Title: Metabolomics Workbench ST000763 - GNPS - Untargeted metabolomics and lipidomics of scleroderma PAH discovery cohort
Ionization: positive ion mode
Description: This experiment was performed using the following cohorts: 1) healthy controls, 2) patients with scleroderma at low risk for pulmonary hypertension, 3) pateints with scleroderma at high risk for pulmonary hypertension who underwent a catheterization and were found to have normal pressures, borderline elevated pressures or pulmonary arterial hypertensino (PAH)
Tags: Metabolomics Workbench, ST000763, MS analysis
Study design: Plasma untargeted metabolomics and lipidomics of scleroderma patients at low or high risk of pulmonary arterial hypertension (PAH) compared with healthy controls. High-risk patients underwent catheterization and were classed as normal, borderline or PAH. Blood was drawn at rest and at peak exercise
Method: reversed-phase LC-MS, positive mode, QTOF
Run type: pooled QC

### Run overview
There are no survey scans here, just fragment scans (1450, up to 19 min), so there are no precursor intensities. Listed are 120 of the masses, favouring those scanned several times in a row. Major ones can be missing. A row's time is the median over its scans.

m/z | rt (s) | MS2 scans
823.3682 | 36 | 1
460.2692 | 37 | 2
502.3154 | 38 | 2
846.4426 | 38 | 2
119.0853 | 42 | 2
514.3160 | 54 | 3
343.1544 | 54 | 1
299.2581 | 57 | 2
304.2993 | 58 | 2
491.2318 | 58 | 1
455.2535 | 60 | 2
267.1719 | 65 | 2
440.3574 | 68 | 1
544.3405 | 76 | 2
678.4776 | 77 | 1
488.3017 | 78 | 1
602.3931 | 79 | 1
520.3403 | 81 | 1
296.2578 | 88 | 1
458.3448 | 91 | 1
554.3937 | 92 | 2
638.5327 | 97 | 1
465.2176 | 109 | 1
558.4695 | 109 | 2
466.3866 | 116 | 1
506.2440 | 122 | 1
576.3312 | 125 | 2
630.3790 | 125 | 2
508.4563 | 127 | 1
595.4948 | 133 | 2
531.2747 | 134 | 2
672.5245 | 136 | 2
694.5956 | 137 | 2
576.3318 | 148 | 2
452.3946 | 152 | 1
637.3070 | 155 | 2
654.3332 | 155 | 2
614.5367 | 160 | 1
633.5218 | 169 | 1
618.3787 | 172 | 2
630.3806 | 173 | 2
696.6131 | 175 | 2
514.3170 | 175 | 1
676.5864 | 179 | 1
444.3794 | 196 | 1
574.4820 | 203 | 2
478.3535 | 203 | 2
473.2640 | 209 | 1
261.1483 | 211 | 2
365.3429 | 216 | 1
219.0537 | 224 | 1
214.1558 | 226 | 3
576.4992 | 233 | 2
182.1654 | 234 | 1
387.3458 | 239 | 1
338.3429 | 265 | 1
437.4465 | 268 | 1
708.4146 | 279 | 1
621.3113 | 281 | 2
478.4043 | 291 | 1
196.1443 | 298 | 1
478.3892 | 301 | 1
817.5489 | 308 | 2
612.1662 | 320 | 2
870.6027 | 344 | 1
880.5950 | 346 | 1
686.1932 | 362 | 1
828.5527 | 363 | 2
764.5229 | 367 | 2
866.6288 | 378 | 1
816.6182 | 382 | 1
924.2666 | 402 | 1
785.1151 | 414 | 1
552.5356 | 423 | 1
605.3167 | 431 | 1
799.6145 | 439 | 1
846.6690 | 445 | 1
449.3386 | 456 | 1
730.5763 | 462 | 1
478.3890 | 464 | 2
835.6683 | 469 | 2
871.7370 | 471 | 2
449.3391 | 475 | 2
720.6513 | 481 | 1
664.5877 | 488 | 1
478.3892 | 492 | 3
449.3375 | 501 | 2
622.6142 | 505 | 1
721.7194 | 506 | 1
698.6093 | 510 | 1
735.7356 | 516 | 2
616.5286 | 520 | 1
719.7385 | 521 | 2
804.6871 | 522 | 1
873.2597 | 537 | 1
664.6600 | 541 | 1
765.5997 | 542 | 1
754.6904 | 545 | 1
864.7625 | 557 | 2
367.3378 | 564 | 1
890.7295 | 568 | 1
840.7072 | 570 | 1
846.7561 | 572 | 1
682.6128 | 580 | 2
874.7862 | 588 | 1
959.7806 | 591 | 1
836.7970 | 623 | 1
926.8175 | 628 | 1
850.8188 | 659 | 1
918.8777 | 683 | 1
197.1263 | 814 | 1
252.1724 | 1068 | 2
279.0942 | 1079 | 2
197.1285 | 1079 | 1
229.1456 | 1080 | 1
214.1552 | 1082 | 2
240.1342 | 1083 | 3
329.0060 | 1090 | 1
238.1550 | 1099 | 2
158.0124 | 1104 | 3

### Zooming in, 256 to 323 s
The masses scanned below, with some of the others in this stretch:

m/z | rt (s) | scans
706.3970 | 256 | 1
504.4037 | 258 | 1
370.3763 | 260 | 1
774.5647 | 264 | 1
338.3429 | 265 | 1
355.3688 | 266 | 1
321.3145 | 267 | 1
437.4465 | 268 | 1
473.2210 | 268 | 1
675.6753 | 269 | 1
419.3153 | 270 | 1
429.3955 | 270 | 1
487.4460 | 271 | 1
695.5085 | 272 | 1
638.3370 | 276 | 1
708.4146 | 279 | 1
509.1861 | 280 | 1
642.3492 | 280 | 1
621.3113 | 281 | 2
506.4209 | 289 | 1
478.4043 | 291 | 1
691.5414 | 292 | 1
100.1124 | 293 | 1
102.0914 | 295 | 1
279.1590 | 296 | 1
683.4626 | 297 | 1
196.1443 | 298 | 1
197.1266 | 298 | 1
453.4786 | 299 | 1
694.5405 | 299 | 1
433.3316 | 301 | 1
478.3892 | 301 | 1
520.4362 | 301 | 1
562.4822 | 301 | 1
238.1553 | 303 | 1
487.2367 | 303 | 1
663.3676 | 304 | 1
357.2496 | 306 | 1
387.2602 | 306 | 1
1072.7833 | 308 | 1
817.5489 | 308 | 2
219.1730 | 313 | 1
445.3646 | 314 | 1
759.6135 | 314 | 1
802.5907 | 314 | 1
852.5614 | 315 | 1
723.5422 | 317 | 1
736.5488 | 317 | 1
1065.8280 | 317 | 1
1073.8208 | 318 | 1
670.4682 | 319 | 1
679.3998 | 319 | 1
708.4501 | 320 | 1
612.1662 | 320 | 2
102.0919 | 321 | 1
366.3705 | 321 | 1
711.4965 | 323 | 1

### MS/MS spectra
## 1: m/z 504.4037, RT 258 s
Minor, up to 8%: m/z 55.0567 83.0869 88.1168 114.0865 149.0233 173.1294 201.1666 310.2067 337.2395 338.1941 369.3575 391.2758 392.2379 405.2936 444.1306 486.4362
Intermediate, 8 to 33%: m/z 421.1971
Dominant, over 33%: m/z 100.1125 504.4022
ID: Best ion formula, uncertain: C31H54NO4+. This scan alone may not settle the call. Estimated probability 0.70.
Peak formulas, by exact mass: 504.4022 precursor | 149.0233 C8H5O3+ | 100.1125 C6H14N+

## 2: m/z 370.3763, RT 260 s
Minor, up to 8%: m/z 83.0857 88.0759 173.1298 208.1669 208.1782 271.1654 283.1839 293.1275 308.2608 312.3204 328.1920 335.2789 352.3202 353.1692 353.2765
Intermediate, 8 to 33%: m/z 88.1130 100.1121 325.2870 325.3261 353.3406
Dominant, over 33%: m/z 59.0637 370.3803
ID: By mass alone: 100.1121 C6H14N+, 88.1130 C5H14N+, 88.0759 C4H10NO+, 83.0857 C6H11+. No formula scored well. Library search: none.

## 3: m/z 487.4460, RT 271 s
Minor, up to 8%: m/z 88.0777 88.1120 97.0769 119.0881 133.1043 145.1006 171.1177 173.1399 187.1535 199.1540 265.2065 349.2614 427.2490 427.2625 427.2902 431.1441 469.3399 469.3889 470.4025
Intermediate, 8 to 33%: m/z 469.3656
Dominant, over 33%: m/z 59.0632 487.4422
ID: By mass alone: 145.1006 C11H13+, 97.0769 C5H9N2+, 88.1120 C5H14N+. No formula scored well. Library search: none.

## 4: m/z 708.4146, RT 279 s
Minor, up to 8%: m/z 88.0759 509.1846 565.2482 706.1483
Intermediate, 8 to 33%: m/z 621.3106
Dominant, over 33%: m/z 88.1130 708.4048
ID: By mass alone: 88.1130 C5H14N+, 88.0759 C4H10NO+. No formula scored well. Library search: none.

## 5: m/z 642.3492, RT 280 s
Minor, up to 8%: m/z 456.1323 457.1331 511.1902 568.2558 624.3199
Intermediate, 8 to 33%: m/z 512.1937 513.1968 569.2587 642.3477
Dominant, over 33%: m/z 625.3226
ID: Precursor loses NH3 to 625.3226. Formula candidates: C39H46F2N3O3+, score 0.10. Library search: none.

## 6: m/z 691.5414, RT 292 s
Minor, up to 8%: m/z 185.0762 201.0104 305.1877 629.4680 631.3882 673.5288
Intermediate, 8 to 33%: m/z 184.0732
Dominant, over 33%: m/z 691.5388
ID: Probably SM 32:1;O3, C37H75N2O7P, as [M+H]+. This scan alone may not settle the call. Estimated probability 0.73.
Peak formulas, by exact mass: 691.5388 precursor | 673.5288 C37H74N2O6P+ (loss of H2O) | 184.0732 C5H15NO4P+

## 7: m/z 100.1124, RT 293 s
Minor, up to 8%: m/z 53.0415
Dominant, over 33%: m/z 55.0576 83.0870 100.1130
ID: Composition C6H14N+; not identified further.

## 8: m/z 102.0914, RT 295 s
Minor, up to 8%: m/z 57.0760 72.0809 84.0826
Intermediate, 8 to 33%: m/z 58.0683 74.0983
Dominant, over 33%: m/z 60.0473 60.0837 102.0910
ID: Best ion formula, uncertain: C5H12NO+.

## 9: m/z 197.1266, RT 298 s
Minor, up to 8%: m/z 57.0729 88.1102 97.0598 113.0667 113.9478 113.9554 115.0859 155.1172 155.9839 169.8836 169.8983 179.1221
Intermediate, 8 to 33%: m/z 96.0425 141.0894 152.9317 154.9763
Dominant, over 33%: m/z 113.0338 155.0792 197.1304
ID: Precursor loses C3H6 to 155.0792. By mass alone: 115.0859 C5H11N2O+, 113.0338 C4H5N2O2+. No formula scored well. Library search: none.

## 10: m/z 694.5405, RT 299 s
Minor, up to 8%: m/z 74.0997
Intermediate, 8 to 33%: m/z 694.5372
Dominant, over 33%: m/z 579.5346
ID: Best ion formula, uncertain: C37H77NO8P+. This scan alone may not settle the call.

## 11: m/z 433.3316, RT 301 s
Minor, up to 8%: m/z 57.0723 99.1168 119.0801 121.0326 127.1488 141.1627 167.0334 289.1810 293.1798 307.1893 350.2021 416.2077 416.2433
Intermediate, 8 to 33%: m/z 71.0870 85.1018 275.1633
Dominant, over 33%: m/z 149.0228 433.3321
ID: Ion C27H45O4+, likely [M+H]+ of C27H44O4; structure open. Estimated probability 1.00. Likely class: Benzene and substituted derivatives.
Peak formulas, by exact mass: 433.3321 precursor | 307.1893 C18H27O4+ (loss of C9H18) | 289.1810 C18H25O3+ (loss of C9H20O) | 275.1633 C17H23O3+ (loss of C10H22O) | 149.0228 C8H5O3+ | 127.1488 C9H19+ | 99.1168 C7H15+ | 85.1018 C6H13+

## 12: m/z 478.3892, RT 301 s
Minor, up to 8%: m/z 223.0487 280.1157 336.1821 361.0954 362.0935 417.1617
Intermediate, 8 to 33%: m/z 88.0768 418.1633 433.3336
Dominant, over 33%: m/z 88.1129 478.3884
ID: Best ion formula, uncertain: C29H52NO4+. Estimated probability 0.82. Likely class: Steroids and steroid derivatives. This scan alone may not settle the call.
Peak formulas, by exact mass: 478.3884 precursor | 433.3336 C27H45O4+ (loss of C2H7N) | 88.1129 C5H14N+ | 88.0768 C4H10NO+

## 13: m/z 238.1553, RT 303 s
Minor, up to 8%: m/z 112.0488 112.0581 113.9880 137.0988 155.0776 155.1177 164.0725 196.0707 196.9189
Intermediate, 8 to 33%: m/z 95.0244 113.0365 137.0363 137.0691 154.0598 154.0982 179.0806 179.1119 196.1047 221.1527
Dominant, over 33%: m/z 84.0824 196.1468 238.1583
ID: By mass alone: 95.0244 C4H3N2O+. No formula scored well. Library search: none.

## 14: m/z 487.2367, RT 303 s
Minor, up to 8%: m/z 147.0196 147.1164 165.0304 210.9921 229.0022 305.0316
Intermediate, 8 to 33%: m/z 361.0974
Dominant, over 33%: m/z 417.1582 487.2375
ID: Ion C24H41O6P2+, likely [M+H]+ of C24H40O6P2; structure open. Estimated probability 0.78.
Chance of each structure for C24H40O6P2 [M+H]+: CC(C)(C)COP1OCC2(CO1)COP(Oc1ccc(C(C)(C)C)cc1C(C)(C)C)OC2 (in silico) 0.20 | something else 0.80
Peak formulas, by exact mass: 487.2375 precursor | 417.1582 C19H31O6P2+ (loss of C5H10) | 361.0974 C15H23O6P2+ (loss of C9H18) | 229.0022 C5H11O6P2+

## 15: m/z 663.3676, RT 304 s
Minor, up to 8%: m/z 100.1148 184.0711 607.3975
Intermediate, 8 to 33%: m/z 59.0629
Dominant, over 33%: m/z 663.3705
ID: Best ion formula, uncertain: C35H57N2O6P2+. This ion alone may not settle the call.

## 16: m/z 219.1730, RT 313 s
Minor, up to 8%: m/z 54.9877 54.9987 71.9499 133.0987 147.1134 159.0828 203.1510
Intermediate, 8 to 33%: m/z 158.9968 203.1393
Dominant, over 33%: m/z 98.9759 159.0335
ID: Best ion formula, uncertain: C15H23O+. This spectrum alone may not be enough to confirm it. Much of the strong signal is not assigned to this ion.

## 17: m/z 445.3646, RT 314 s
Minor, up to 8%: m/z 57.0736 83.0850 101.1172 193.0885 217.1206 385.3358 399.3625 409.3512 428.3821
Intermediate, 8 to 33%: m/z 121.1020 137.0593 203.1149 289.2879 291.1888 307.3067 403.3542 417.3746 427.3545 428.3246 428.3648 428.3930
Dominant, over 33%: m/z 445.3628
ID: Precursor loses H2O to 427.3545, C2H2O to 403.3542. By mass alone: 121.1020 C9H13+, 83.0850 C6H11+. No formula scored well. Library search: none.

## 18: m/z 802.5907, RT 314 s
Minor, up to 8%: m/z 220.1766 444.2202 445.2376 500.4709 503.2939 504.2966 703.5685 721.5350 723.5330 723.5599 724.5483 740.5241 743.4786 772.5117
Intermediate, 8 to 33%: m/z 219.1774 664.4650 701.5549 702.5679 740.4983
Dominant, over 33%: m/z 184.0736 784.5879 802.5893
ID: Best ion formula, uncertain: C44H85NO9P+. This scan alone may not settle the call. Estimated probability 0.60.
Peak formulas, by exact mass: 802.5893 precursor | 784.5879 C44H83NO8P+ (loss of H2O) | 702.5679 C43H76NO6+ | 184.0736 C5H15NO4P+

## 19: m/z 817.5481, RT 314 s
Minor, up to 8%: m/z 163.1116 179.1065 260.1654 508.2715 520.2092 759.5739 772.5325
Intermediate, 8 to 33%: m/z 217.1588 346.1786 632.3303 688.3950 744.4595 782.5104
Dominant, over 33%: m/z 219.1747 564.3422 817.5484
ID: Ion C48H73N4O7+, likely [M+NH4]+ of C48H69N3O7; structure open. Estimated probability 0.74.
Chance of each structure for C48H69N3O7 [M+NH4]+: CC(C)(C)c1cc(Cn2c(=O)n(Cc3cc(C(C)(C)C)c(O)c(C(C)(C)C)c3)c(=O)n(C(O)c3cc(C(C)(C)C)c(O)c(C(C)(C)C)c3)c2=O)cc(C(C)(C)C)c1O (in silico) 0.12 | CC(C)(C)c1cc(Cn2c(=O)n(Cc3cc(C(C)(C)C)c(O)c(C(C)(C)C)c3)c(=O)n(Cc3cc(C(C)(C)C)c(O)c(C(C)(C)CO)c3)c2=O)cc(C(C)(C)C)c1O (in silico) 0.04 | something else 0.84
Peak formulas, by exact mass: 817.5484 precursor | 782.5104 C48H68N3O6+ (loss of H2O + NH3) | 744.4595 C44H62N3O7+ (loss of C4H11N) | 688.3950 C40H54N3O7+ (loss of C8H19N) | 632.3303 C36H46N3O7+ (loss of C12H27N) | 564.3422 C33H46N3O5+ | 260.1654 C16H22NO2+ | 219.1747 C15H23O+ | 217.1588 C15H21O+

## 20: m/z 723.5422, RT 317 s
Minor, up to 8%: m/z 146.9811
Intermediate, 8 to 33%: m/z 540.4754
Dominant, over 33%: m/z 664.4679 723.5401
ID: A weak lead: SM 34:2;O2, C39H77N2O6P, [M+Na]+. Estimated probability 0.55.
Peak formulas, by exact mass: 723.5401 precursor | 664.4679 C36H68NNaO6P+ (loss of C3H9N)

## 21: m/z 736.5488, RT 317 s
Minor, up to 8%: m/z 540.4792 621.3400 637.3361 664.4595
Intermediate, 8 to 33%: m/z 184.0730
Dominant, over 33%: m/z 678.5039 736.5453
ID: Formula candidates: C39H79NO9P+, score 0.76. The first would be C39H78NO9P as [M+H]+. Assuming C39H79NO9P+: fragments: 678.5039 C36H73NO8P+, 184.0730 C5H15NO4P+. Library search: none.

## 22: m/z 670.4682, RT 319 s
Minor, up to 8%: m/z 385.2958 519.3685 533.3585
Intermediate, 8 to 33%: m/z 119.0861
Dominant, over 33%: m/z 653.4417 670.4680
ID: Ion C40H64NO7+, likely [M+NH4]+ of C40H60O7; structure open. Estimated probability 0.78.
Peak formulas, by exact mass: 670.4680 precursor | 653.4417 C40H61O7+ (loss of NH3) | 519.3685 C31H51O6+ (loss of C9H13NO) | 119.0861 C9H11+

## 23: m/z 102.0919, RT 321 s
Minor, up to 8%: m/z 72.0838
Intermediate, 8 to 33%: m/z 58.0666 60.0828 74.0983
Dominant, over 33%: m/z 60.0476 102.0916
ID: Best ion formula, uncertain: C5H12NO+.

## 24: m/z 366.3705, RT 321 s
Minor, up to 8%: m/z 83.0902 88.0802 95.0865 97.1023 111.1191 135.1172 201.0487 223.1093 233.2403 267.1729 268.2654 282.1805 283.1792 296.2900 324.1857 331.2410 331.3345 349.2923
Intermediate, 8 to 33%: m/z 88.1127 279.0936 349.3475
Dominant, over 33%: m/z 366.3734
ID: Precursor loses H2O + NH3 to 331.3345. By mass alone: 135.1172 C10H15+, 95.0865 C7H11+, 88.1127 C5H14N+. No formula scored well. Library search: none.

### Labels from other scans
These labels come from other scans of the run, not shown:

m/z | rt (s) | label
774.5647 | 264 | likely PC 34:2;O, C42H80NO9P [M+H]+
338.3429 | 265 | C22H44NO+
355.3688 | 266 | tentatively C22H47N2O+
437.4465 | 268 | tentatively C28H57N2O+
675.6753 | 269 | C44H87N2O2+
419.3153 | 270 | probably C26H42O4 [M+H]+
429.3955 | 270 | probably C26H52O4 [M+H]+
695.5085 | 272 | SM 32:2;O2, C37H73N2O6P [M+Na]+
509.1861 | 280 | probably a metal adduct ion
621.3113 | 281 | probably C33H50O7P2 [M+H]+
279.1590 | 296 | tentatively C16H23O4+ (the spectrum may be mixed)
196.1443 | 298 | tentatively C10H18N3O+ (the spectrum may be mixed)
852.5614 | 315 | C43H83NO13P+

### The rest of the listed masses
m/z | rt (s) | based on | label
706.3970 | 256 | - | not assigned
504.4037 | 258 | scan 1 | tentatively C31H54NO4+
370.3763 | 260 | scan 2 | not assigned
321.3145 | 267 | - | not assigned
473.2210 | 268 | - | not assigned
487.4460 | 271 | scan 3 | not assigned
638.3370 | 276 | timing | probably [M+NH4]+ of the molecule that gives 621.3113 (C33H50O7P2)
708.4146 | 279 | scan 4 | not assigned
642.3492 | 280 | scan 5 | not assigned
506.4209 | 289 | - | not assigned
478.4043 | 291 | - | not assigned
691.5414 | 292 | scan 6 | likely SM 32:1;O3, C37H75N2O7P [M+H]+
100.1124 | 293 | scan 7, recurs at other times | probably C6H14N+ (perhaps background, or a peak's tail)
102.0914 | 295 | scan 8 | tentatively C5H12NO+
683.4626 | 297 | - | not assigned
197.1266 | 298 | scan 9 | not assigned
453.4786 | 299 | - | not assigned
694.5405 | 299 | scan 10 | tentatively C37H77NO8P+
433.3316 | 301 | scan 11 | probably C27H44O4 [M+H]+
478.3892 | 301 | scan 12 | tentatively C29H52NO4+
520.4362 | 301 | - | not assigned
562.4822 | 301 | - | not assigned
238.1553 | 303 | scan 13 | not assigned
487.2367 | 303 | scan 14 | probably C24H40O6P2 [M+H]+
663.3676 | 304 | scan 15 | tentatively C35H57N2O6P2+
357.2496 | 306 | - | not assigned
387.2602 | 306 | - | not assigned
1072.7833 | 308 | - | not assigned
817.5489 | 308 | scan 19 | probably C48H69N3O7 [M+NH4]+
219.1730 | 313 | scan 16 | tentatively C15H23O+ (the spectrum may be mixed)
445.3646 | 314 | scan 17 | not assigned
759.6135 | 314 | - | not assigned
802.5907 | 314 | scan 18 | tentatively C44H85NO9P+
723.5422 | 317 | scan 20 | tentatively SM 34:2;O2, C39H77N2O6P [M+Na]+
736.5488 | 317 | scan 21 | not assigned
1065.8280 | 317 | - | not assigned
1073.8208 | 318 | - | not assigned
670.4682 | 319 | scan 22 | probably C40H60O7 [M+NH4]+
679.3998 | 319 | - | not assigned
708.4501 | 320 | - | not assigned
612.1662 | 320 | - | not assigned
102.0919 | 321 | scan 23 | tentatively C5H12NO+
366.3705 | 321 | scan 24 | not assigned
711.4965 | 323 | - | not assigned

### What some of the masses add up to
- At 281 s, 2 masses probably come from one molecule, C33H50O7P2: 621.3113 [M+H]+ and 638.3370 [M+NH4]+.